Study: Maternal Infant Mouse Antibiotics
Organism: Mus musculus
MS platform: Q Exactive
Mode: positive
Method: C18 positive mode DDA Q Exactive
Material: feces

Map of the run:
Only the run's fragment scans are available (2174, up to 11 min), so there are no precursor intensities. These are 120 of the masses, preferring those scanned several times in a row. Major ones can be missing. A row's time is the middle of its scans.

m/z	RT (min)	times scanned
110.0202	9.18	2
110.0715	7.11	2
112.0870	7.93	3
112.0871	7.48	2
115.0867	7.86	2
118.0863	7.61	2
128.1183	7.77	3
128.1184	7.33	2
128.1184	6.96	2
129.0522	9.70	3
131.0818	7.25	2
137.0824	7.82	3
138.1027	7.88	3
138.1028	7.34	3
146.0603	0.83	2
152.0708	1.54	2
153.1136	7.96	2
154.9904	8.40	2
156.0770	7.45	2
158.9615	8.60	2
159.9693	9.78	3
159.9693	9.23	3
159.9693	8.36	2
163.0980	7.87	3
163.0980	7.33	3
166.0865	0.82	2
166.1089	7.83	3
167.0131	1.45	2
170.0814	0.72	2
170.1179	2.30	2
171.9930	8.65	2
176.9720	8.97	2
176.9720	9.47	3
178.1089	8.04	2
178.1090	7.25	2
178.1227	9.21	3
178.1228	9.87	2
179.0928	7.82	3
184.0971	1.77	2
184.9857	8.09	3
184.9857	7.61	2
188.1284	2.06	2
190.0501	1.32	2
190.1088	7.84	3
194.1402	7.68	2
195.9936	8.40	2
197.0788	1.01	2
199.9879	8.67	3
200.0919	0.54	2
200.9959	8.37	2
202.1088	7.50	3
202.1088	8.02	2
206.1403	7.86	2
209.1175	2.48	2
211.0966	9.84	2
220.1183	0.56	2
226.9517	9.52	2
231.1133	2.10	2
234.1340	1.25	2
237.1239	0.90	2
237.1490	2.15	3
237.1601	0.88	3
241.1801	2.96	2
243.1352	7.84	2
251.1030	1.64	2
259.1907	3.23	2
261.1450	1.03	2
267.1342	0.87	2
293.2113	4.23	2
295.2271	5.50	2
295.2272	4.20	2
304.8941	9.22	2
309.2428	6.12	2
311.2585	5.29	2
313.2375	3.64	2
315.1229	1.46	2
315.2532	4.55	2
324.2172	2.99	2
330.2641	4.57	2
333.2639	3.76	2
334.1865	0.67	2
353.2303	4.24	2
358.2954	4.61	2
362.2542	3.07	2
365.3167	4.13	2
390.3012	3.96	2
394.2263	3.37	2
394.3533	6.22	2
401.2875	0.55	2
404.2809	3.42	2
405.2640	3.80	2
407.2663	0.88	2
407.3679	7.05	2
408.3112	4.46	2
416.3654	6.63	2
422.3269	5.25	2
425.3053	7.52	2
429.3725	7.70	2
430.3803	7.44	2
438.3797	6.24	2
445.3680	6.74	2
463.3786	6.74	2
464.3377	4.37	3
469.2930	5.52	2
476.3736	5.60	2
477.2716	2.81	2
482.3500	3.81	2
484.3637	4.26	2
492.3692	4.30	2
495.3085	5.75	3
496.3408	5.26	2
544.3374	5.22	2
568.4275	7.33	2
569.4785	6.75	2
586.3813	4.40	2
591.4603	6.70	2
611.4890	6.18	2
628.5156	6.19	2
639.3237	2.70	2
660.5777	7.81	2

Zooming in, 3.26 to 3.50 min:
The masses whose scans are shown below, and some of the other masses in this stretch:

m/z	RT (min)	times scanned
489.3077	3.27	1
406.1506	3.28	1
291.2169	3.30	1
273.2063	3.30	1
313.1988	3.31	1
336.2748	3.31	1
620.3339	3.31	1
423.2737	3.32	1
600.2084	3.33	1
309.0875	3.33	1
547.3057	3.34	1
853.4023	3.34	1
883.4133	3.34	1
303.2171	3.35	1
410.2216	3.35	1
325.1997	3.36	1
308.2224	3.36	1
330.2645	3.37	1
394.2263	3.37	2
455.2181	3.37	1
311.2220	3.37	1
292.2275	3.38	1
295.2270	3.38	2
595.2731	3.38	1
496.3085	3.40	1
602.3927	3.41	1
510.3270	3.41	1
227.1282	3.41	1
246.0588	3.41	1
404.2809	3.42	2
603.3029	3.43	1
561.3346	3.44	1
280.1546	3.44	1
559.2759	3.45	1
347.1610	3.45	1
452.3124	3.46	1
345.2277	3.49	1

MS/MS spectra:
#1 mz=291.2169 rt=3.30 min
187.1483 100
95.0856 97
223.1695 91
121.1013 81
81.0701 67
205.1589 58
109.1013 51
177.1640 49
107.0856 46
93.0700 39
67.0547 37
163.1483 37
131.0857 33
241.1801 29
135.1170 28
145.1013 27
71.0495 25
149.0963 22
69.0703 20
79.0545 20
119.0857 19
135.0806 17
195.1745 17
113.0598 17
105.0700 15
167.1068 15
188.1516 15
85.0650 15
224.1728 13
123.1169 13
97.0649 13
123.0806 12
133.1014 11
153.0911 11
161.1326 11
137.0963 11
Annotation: Composition C15H31O5+; not identified further. Confidence 0.99.
Peak formulas, by exact mass: 67.0547 C5H7+; 69.0703 C5H9+; 71.0495 C4H7O+; 79.0545 C6H7+; 81.0701 C6H9+; 85.0650 C5H9O+; 93.0700 C7H9+; 95.0856 C7H11+; 97.0649 C6H9O+; 105.0700 C8H9+; 107.0856 C8H11+; 109.1013 C8H13+; 113.0598 C6H9O2+; 119.0857 C9H11+; 123.0806 C8H11O+; 123.1169 C9H15+; 131.0857 C10H11+; 135.0806 C9H11O+; 137.0963 C9H13O+; 145.1013 C11H13+; 149.0963 C10H13O+; 153.0911 C9H13O2+; 161.1326 C12H17+; 163.1483 C12H19+; 177.1640 C13H21+; 187.1483 C14H19+; 195.1745 C13H23O+; 205.1589 C14H21O+; 223.1695 C14H23O2+; 241.1801 C14H25O3+

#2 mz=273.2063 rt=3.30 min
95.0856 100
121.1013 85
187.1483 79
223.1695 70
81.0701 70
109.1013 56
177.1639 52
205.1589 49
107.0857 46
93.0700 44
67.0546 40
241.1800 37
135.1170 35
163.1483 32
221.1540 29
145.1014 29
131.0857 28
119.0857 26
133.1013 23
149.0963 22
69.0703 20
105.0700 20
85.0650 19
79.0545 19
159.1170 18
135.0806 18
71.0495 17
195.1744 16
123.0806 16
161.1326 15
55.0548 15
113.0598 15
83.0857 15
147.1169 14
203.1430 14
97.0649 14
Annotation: Composition C15H29O4+; not identified further. This ion alone may not settle the call. Confidence 0.97.
Peak formulas, by exact mass: 55.0548 C4H7+; 67.0546 C5H7+; 69.0703 C5H9+; 71.0495 C4H7O+; 79.0545 C6H7+; 81.0701 C6H9+ loss of C9H20O4; 83.0857 C6H11+ loss of C9H18O4; 85.0650 C5H9O+ loss of C10H20O3; 93.0700 C7H9+; 95.0856 C7H11+ loss of C8H18O4; 97.0649 C6H9O+ loss of C9H20O3; 105.0700 C8H9+; 107.0857 C8H11+; 109.1013 C8H13+ loss of C7H16O4; 113.0598 C6H9O2+ loss of C9H20O2; 119.0857 C9H11+; 123.0806 C8H11O+; 131.0857 C10H11+; 135.0806 C9H11O+; 145.1014 C11H13+; 147.1169 C11H15+; 149.0963 C10H13O+; 159.1170 C12H15+; 161.1326 C12H17+; 163.1483 C12H19+; 177.1639 C13H21+; 187.1483 C14H19+; 195.1744 C13H23O+ loss of C2H6O3; 203.1430 C14H19O+; 205.1589 C14H21O+; 221.1540 C14H21O2+; 223.1695 C14H23O2+; 241.1800 C14H25O3+ loss of CH4O

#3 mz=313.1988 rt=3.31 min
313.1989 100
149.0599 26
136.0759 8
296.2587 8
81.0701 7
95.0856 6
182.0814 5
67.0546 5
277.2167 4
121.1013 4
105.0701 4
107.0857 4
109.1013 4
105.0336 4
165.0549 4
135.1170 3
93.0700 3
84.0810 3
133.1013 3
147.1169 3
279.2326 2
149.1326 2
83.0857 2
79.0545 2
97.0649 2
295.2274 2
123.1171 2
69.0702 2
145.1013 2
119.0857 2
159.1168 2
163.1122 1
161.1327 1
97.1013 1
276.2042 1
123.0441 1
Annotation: Fragments with one fitting formula: 161.1327 C12H17+, 159.1168 C12H15+, 149.1326 C11H17+, 147.1169 C11H15+, 145.1013 C11H13+, 136.0759 C8H10NO+, 123.1171 C9H15+, 119.0857 C9H11+, 109.1013 C8H13+, 107.0857 C8H11+, 105.0701 C8H9+, 97.1013 C7H13+, 97.0649 C6H9O+, 95.0856 C7H11+, 93.0700 C7H9+, 84.0810 C5H10N+, 83.0857 C6H11+, 81.0701 C6H9+, 79.0545 C6H7+, 69.0702 C5H9+, 67.0546 C5H7+. Possible markers: 136.0759 (tyrosine immonium).

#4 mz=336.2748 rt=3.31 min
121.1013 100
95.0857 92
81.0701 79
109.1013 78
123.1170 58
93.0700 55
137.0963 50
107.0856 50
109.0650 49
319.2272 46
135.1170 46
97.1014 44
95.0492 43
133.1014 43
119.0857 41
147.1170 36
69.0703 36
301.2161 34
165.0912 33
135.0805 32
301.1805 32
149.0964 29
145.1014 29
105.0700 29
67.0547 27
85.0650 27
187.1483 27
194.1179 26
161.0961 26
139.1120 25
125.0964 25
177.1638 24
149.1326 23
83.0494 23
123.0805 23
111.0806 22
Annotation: Tentative composition C17H38NO5+. The call may need more than this one scan. Confidence 0.62.
Peak formulas, by exact mass: 67.0547 C5H7+; 69.0703 C5H9+; 81.0701 C6H9+; 83.0494 C5H7O+; 85.0650 C5H9O+; 93.0700 C7H9+; 95.0492 C6H7O+; 95.0857 C7H11+; 97.1014 C7H13+; 105.0700 C8H9+; 107.0856 C8H11+; 109.0650 C7H9O+; 109.1013 C8H13+; 111.0806 C7H11O+; 119.0857 C9H11+; 123.0805 C8H11O+; 123.1170 C9H15+; 125.0964 C8H13O+; 135.0805 C9H11O+; 137.0963 C9H13O+; 139.1120 C9H15O+; 145.1014 C11H13+; 147.1170 C11H15+; 149.0964 C10H13O+; 149.1326 C11H17+; 161.0961 C11H13O+; 165.0912 C10H13O2+; 177.1638 C13H21+
Ranked candidates for C17H34O5 [M+NH4]+: CCCCCCCCCCOCCOCCOCCOC=O (in silico): 11%; none of these: 89%

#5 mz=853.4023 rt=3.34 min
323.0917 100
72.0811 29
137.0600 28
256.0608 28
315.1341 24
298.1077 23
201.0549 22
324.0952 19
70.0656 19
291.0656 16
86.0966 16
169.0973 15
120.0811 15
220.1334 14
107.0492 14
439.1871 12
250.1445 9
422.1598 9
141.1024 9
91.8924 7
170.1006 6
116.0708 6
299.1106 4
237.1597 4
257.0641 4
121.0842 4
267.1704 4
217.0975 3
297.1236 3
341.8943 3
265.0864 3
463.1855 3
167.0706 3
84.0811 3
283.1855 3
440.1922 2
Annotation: Fragments with one fitting formula: 169.0973 C8H13N2O2+, 141.1024 C7H13N2O+, 137.0600 C8H9O2+, 120.0811 C8H10N+, 116.0708 C5H10NO2+, 107.0492 C7H7O+, 86.0966 C5H12N+, 72.0811 C4H10N+, 70.0656 C4H8N+. Possible markers: 86.0966 (leucine or isoleucine immonium), 70.0656 (proline immonium).

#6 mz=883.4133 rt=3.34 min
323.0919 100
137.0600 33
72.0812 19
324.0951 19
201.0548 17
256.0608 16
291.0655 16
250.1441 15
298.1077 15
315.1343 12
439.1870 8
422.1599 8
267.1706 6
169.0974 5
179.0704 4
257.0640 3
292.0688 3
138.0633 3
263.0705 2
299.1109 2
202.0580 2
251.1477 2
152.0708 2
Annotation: Fragments with one fitting formula: 137.0600 C8H9O2+, 72.0812 C4H10N+.

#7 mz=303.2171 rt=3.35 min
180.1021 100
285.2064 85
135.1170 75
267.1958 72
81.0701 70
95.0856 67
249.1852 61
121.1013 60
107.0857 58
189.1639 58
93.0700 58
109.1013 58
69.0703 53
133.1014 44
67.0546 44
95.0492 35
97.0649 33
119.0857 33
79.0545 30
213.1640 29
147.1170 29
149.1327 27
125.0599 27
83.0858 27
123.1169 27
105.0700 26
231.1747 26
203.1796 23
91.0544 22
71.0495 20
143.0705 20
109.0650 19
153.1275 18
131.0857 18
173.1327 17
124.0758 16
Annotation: Mass differences fit H2O to 285.2064, 2 H2O to 267.1958, 3 H2O to 249.1852. Fragments with one fitting formula: 153.1275 C10H17O+, 143.0705 C7H11O3+, 124.0758 C7H10NO+, 123.1169 C9H15+, 109.1013 C8H13+, 97.0649 C6H9O+, 95.0856 C7H11+, 95.0492 C6H7O+, 93.0700 C7H9+, 91.0544 C7H7+, 83.0858 C6H11+, 81.0701 C6H9+, 79.0545 C6H7+, 71.0495 C4H7O+, 69.0703 C5H9+, 67.0546 C5H7+. Possible markers: 91.0544 (benzyl or tropylium).

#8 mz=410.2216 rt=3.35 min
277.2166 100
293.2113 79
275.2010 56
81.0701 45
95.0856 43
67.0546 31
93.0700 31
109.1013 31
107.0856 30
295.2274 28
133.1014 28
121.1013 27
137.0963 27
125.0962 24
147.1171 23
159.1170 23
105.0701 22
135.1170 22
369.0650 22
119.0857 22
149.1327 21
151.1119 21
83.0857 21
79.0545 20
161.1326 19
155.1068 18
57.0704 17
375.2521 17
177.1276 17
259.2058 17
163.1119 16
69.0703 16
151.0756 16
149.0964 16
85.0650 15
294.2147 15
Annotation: Tentative composition C18H36NO7S+. A better scan would help confirm this. Confidence 0.85.
Peak formulas, by exact mass: 57.0704 C4H9+; 67.0546 C5H7+; 69.0703 C5H9+; 79.0545 C6H7+; 81.0701 C6H9+; 83.0857 C6H11+; 85.0650 C5H9O+; 93.0700 C7H9+; 95.0856 C7H11+; 105.0701 C8H9+; 107.0856 C8H11+; 109.1013 C8H13+; 119.0857 C9H11+; 125.0962 C8H13O+; 137.0963 C9H13O+; 147.1171 C11H15+; 149.0964 C10H13O+; 149.1327 C11H17+; 151.0756 C9H11O2+; 151.1119 C10H15O+; 155.1068 C9H15O2+; 159.1170 C12H15+; 161.1326 C12H17+; 163.1119 C11H15O+; 177.1276 C12H17O+

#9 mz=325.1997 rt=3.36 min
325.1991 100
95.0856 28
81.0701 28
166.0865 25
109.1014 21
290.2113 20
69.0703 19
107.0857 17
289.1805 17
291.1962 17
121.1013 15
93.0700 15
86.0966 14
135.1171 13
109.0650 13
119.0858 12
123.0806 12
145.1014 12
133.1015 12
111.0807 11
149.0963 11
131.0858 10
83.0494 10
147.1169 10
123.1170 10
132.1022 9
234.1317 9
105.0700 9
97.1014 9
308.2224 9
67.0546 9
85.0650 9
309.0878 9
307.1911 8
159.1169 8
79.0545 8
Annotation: Fragments with one fitting formula: 159.1169 C12H15+, 149.0963 C10H13O+, 147.1169 C11H15+, 145.1014 C11H13+, 132.1022 C6H14NO2+, 131.0858 C10H11+, 123.1170 C9H15+, 123.0806 C8H11O+, 119.0858 C9H11+, 111.0807 C7H11O+, 109.1014 C8H13+, 109.0650 C7H9O+, 107.0857 C8H11+, 105.0700 C8H9+, 97.1014 C7H13+, 95.0856 C7H11+, 93.0700 C7H9+, 86.0966 C5H12N+, 85.0650 C5H9O+, 83.0494 C5H7O+, 81.0701 C6H9+, 79.0545 C6H7+, 69.0703 C5H9+, 67.0546 C5H7+. Possible markers: 86.0966 (leucine or isoleucine immonium).

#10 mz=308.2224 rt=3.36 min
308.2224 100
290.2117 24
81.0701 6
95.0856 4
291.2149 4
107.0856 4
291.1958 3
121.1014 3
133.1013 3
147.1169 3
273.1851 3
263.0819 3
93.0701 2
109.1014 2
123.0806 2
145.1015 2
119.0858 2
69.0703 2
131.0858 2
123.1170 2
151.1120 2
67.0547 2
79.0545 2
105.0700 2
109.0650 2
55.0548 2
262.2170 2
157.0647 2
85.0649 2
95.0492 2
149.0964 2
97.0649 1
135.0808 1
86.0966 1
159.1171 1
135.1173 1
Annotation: Composition C18H30NO3+; not identified further. Confidence 0.99.
Peak formulas, by exact mass: 55.0548 C4H7+; 67.0547 C5H7+; 69.0703 C5H9+; 79.0545 C6H7+; 81.0701 C6H9+; 85.0649 C5H9O+; 86.0966 C5H12N+; 93.0701 C7H9+; 95.0492 C6H7O+; 95.0856 C7H11+; 97.0649 C6H9O+; 105.0700 C8H9+; 107.0856 C8H11+; 109.0650 C7H9O+ loss of C11H21NO2; 109.1014 C8H13+ loss of C10H17NO3; 119.0858 C9H11+ loss of C9H19NO3; 123.0806 C8H11O+ loss of C10H19NO2; 123.1170 C9H15+ loss of C9H15NO3; 131.0858 C10H11+ loss of C8H19NO3; 135.0808 C9H11O+ loss of C9H19NO2; 145.1015 C11H13+ loss of C7H17NO3; 147.1169 C11H15+ loss of C7H15NO3; 149.0964 C10H13O+ loss of C8H17NO2; 151.1120 C10H15O+ loss of C8H15NO2; 157.0647 C11H9O+; 159.1171 C12H15+ loss of C6H15NO3; 262.2170 C17H28NO+ loss of CH2O2; 273.1851 C18H25O2+ loss of H2O + NH3; 290.2117 C18H28NO2+ loss of H2O; 291.1958 C18H27O3+ loss of NH3; 308.2224 C18H30NO3+ precursor

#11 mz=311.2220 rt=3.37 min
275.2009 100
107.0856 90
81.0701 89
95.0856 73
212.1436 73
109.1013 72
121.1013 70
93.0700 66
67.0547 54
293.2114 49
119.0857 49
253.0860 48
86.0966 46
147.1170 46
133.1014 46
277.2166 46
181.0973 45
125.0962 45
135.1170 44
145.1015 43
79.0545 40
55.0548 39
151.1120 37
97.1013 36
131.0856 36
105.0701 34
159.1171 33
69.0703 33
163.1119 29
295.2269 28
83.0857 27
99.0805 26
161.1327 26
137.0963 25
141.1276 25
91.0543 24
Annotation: Mass differences fit H2O to 293.2114, 2 H2O to 275.2009. Fragments with one fitting formula: 163.1119 C11H15O+, 161.1327 C12H17+, 151.1120 C10H15O+, 147.1170 C11H15+, 141.1276 C9H17O+, 137.0963 C9H13O+, 125.0962 C8H13O+, 119.0857 C9H11+, 109.1013 C8H13+, 107.0856 C8H11+, 105.0701 C8H9+, 99.0805 C6H11O+, 97.1013 C7H13+, 95.0856 C7H11+, 93.0700 C7H9+, 91.0543 C7H7+, 86.0966 C5H12N+, 83.0857 C6H11+, 81.0701 C6H9+, 79.0545 C6H7+, 69.0703 C5H9+, 67.0547 C5H7+, 55.0548 C4H7+. Possible markers: 91.0543 (benzyl or tropylium), 86.0966 (leucine or isoleucine immonium).

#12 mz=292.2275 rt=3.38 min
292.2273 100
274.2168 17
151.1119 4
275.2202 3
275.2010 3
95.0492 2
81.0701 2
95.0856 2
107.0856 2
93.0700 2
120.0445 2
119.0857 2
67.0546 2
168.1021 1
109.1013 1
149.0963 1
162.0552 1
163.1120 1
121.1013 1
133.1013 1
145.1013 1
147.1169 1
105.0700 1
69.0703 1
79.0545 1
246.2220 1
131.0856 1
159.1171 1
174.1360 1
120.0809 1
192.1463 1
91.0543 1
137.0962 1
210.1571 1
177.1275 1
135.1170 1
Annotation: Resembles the [M+H-2H2O]+ spectrum of FA 18:2;O3 (m/z 293.2111); the precursor differs by +HN -O. That gives C18H30NO2+. The link is tentative.
Peak formulas, by exact mass: 67.0546 C5H7+; 69.0703 C5H9+; 79.0545 C6H7+; 81.0701 C6H9+; 91.0543 C7H7+; 93.0700 C7H9+ loss of C11H21NO2; 95.0492 C6H7O+ loss of C12H23NO; 95.0856 C7H11+ loss of C11H19NO2; 105.0700 C8H9+ loss of C10H21NO2; 107.0856 C8H11+ loss of C10H19NO2; 109.1013 C8H13+ loss of C10H17NO2; 119.0857 C9H11+ loss of C9H19NO2; 120.0809 C8H10N+ loss of C10H20O2; 131.0856 C10H11+ loss of C8H19NO2; 137.0962 C9H13O+ loss of C9H17NO; 145.1013 C11H13+ loss of C7H17NO2; 147.1169 C11H15+ loss of C7H15NO2; 149.0963 C10H13O+ loss of C8H17NO; 151.1119 C10H15O+ loss of C8H15NO; 159.1171 C12H15+ loss of C6H15NO2; 163.1120 C11H15O+ loss of C7H15NO; 246.2220 C17H28N+ loss of CH2O2; 274.2168 C18H28NO+ loss of H2O; 275.2010 C18H27O2+ loss of NH3; 292.2273 C18H30NO2+ precursor

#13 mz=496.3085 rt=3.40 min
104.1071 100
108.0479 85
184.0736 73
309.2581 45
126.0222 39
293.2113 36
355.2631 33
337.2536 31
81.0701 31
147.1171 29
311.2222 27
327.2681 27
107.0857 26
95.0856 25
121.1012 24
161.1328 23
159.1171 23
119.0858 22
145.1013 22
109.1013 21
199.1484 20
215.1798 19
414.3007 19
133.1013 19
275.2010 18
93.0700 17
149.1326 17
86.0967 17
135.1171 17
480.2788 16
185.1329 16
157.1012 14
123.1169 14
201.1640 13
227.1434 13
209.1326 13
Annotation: Candidate ion formulas, none certain: C27H46NO5S+, score 0.55. If C27H46NO5S+: assigned ions: 480.2788 C26H42NO5S+, 414.3007 C26H40NO3+, 355.2631 C24H35O2+, 337.2536 C24H33O+, 327.2681 C23H35O+, 311.2222 C18H31O4+, 309.2581 C23H33+, 293.2113 C18H29O3+, 275.2010 C18H27O2+, 227.1434 C16H19O+, 215.1798 C16H23+, 209.1326 C16H17+, 201.1640 C15H21+, 199.1484 C15H19+, 185.1329 C14H17+, 161.1328 C12H17+, 159.1171 C12H15+, 157.1012 C12H13+, 149.1326 C11H17+, 147.1171 C11H15+, 145.1013 C11H13+, 126.0222 C2H8NO3S+, 123.1169 C9H15+, 119.0858 C9H11+, 109.1013 C8H13+, 108.0479 C3H10NOS+, 107.0857 C8H11+, 104.1071 C5H14NO+, 95.0856 C7H11+, 93.0700 C7H9+, 86.0967 C5H12N+, 81.0701 C6H9+.

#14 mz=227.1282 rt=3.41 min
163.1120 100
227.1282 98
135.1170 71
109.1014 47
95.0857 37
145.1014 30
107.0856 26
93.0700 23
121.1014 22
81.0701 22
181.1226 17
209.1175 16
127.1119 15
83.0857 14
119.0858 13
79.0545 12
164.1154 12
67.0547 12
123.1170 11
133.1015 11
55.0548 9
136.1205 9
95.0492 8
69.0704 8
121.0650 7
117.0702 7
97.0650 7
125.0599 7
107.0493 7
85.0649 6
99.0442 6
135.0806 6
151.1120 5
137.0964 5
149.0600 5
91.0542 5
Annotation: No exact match. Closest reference: Dodecanedioic acid, O=C(O)CCCCCCCCCCC(=O)O ([M+H]+ 231.1591), shifted by -4.0313 (-H4). Ion C12H19O4+, neutral C12H18O4. The link is tentative.
Peak formulas, by exact mass: 55.0548 C4H7+ loss of C8H12O4; 67.0547 C5H7+ loss of C7H12O4; 69.0704 C5H9+ loss of C7H10O4; 79.0545 C6H7+ loss of C6H12O4; 81.0701 C6H9+ loss of C6H10O4; 83.0857 C6H11+ loss of C6H8O4; 85.0649 C5H9O+ loss of C7H10O3; 91.0542 C7H7+ loss of C5H12O4; 93.0700 C7H9+ loss of C5H10O4; 95.0492 C6H7O+ loss of C6H12O3; 95.0857 C7H11+ loss of C5H8O4; 97.0650 C6H9O+ loss of C6H10O3; 107.0493 C7H7O+ loss of C5H12O3; 107.0856 C8H11+ loss of C4H8O4; 109.1014 C8H13+ loss of C4H6O4; 117.0702 C9H9+; 119.0858 C9H11+ loss of C3H8O4; 121.0650 C8H9O+ loss of C4H10O3; 123.1170 C9H15+ loss of C3H4O4; 125.0599 C7H9O2+ loss of C5H10O2; 145.1014 C11H13+; 163.1120 C11H15O+ loss of CH2O2 + H2O; 181.1226 C11H17O2+ loss of CH2O2; 209.1175 C12H17O3+ loss of H2O; 227.1282 C12H19O4+ precursor

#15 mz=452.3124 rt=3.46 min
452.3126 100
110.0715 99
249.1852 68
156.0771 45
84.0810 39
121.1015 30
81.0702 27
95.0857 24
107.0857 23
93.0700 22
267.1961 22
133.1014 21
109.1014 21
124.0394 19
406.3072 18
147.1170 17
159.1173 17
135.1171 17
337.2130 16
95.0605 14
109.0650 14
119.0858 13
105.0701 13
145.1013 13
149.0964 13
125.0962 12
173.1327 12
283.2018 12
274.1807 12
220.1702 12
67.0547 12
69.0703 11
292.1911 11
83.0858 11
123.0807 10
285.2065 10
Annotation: Ion C24H42N3O5+, likely [M+H]+ of C24H41N3O5; structure open. Confidence 0.83.
Peak formulas, by exact mass: 67.0547 C5H7+; 69.0703 C5H9+; 81.0702 C6H9+; 83.0858 C6H11+; 84.0810 C5H10N+; 93.0700 C7H9+; 95.0605 C5H7N2+; 95.0857 C7H11+; 105.0701 C8H9+; 107.0857 C8H11+; 109.0650 C7H9O+; 109.1014 C8H13+; 110.0715 C5H8N3+; 119.0858 C9H11+; 123.0807 C8H11O+; 124.0394 C6H6NO2+; 125.0962 C8H13O+; 145.1013 C11H13+; 147.1170 C11H15+; 149.0964 C10H13O+; 156.0771 C6H10N3O2+; 159.1173 C12H15+; 173.1327 C13H17+; 220.1702 C14H22NO+; 249.1852 C16H25O2+; 267.1961 C16H27O3+ loss of C8H15N3O2; 274.1807 C17H24NO2+ loss of C7H18N2O3; 283.2018 C15H27N2O3+ loss of C9H15NO2; 285.2065 C16H29O4+ loss of C8H13N3O; 292.1911 C17H26NO3+ loss of C7H16N2O2; 337.2130 C18H29N2O4+ loss of C6H13NO; 406.3072 C23H40N3O3+ loss of CH2O2; 452.3126 C24H42N3O5+ precursor
Ranked candidates for C24H41N3O5 [M+H]+: O=C(O)CCCCCCCCCCCCCCCCC(=O)NC(Cc1cnc[nH]1)C(=O)O (in silico): 12%; O=C(CCCCCCCC1OC1CCCCCCCCO)NC(Cc1cnc[nH]1)C(=O)O (in silico): 4%; none of these: 84%

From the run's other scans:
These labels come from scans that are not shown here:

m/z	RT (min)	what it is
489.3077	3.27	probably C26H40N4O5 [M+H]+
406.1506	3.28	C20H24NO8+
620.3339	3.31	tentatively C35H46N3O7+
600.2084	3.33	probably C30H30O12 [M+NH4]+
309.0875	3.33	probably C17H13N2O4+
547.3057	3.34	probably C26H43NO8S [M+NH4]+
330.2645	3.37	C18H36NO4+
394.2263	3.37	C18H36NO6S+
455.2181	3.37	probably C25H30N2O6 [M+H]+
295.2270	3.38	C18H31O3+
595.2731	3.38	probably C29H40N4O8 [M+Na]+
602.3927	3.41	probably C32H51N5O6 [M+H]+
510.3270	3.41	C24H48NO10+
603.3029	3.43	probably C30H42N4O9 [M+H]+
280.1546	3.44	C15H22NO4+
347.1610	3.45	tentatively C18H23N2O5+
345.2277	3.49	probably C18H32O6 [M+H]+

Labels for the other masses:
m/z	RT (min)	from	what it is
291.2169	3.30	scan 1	C15H31O5+
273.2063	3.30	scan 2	probably C15H29O4+
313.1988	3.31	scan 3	not assigned
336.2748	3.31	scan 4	tentatively C17H38NO5+
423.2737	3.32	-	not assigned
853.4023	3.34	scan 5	not assigned
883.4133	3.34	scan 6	not assigned
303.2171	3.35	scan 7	not assigned
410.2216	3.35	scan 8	tentatively C18H36NO7S+
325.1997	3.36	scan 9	not assigned
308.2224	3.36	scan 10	C18H30NO3+
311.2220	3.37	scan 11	not assigned
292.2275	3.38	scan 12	C18H30NO2+
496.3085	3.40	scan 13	not assigned
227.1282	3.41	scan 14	probably C12H18O4 [M+H]+
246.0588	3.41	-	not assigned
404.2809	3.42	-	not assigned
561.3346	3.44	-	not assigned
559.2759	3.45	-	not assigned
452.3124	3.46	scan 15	probably C24H41N3O5 [M+H]+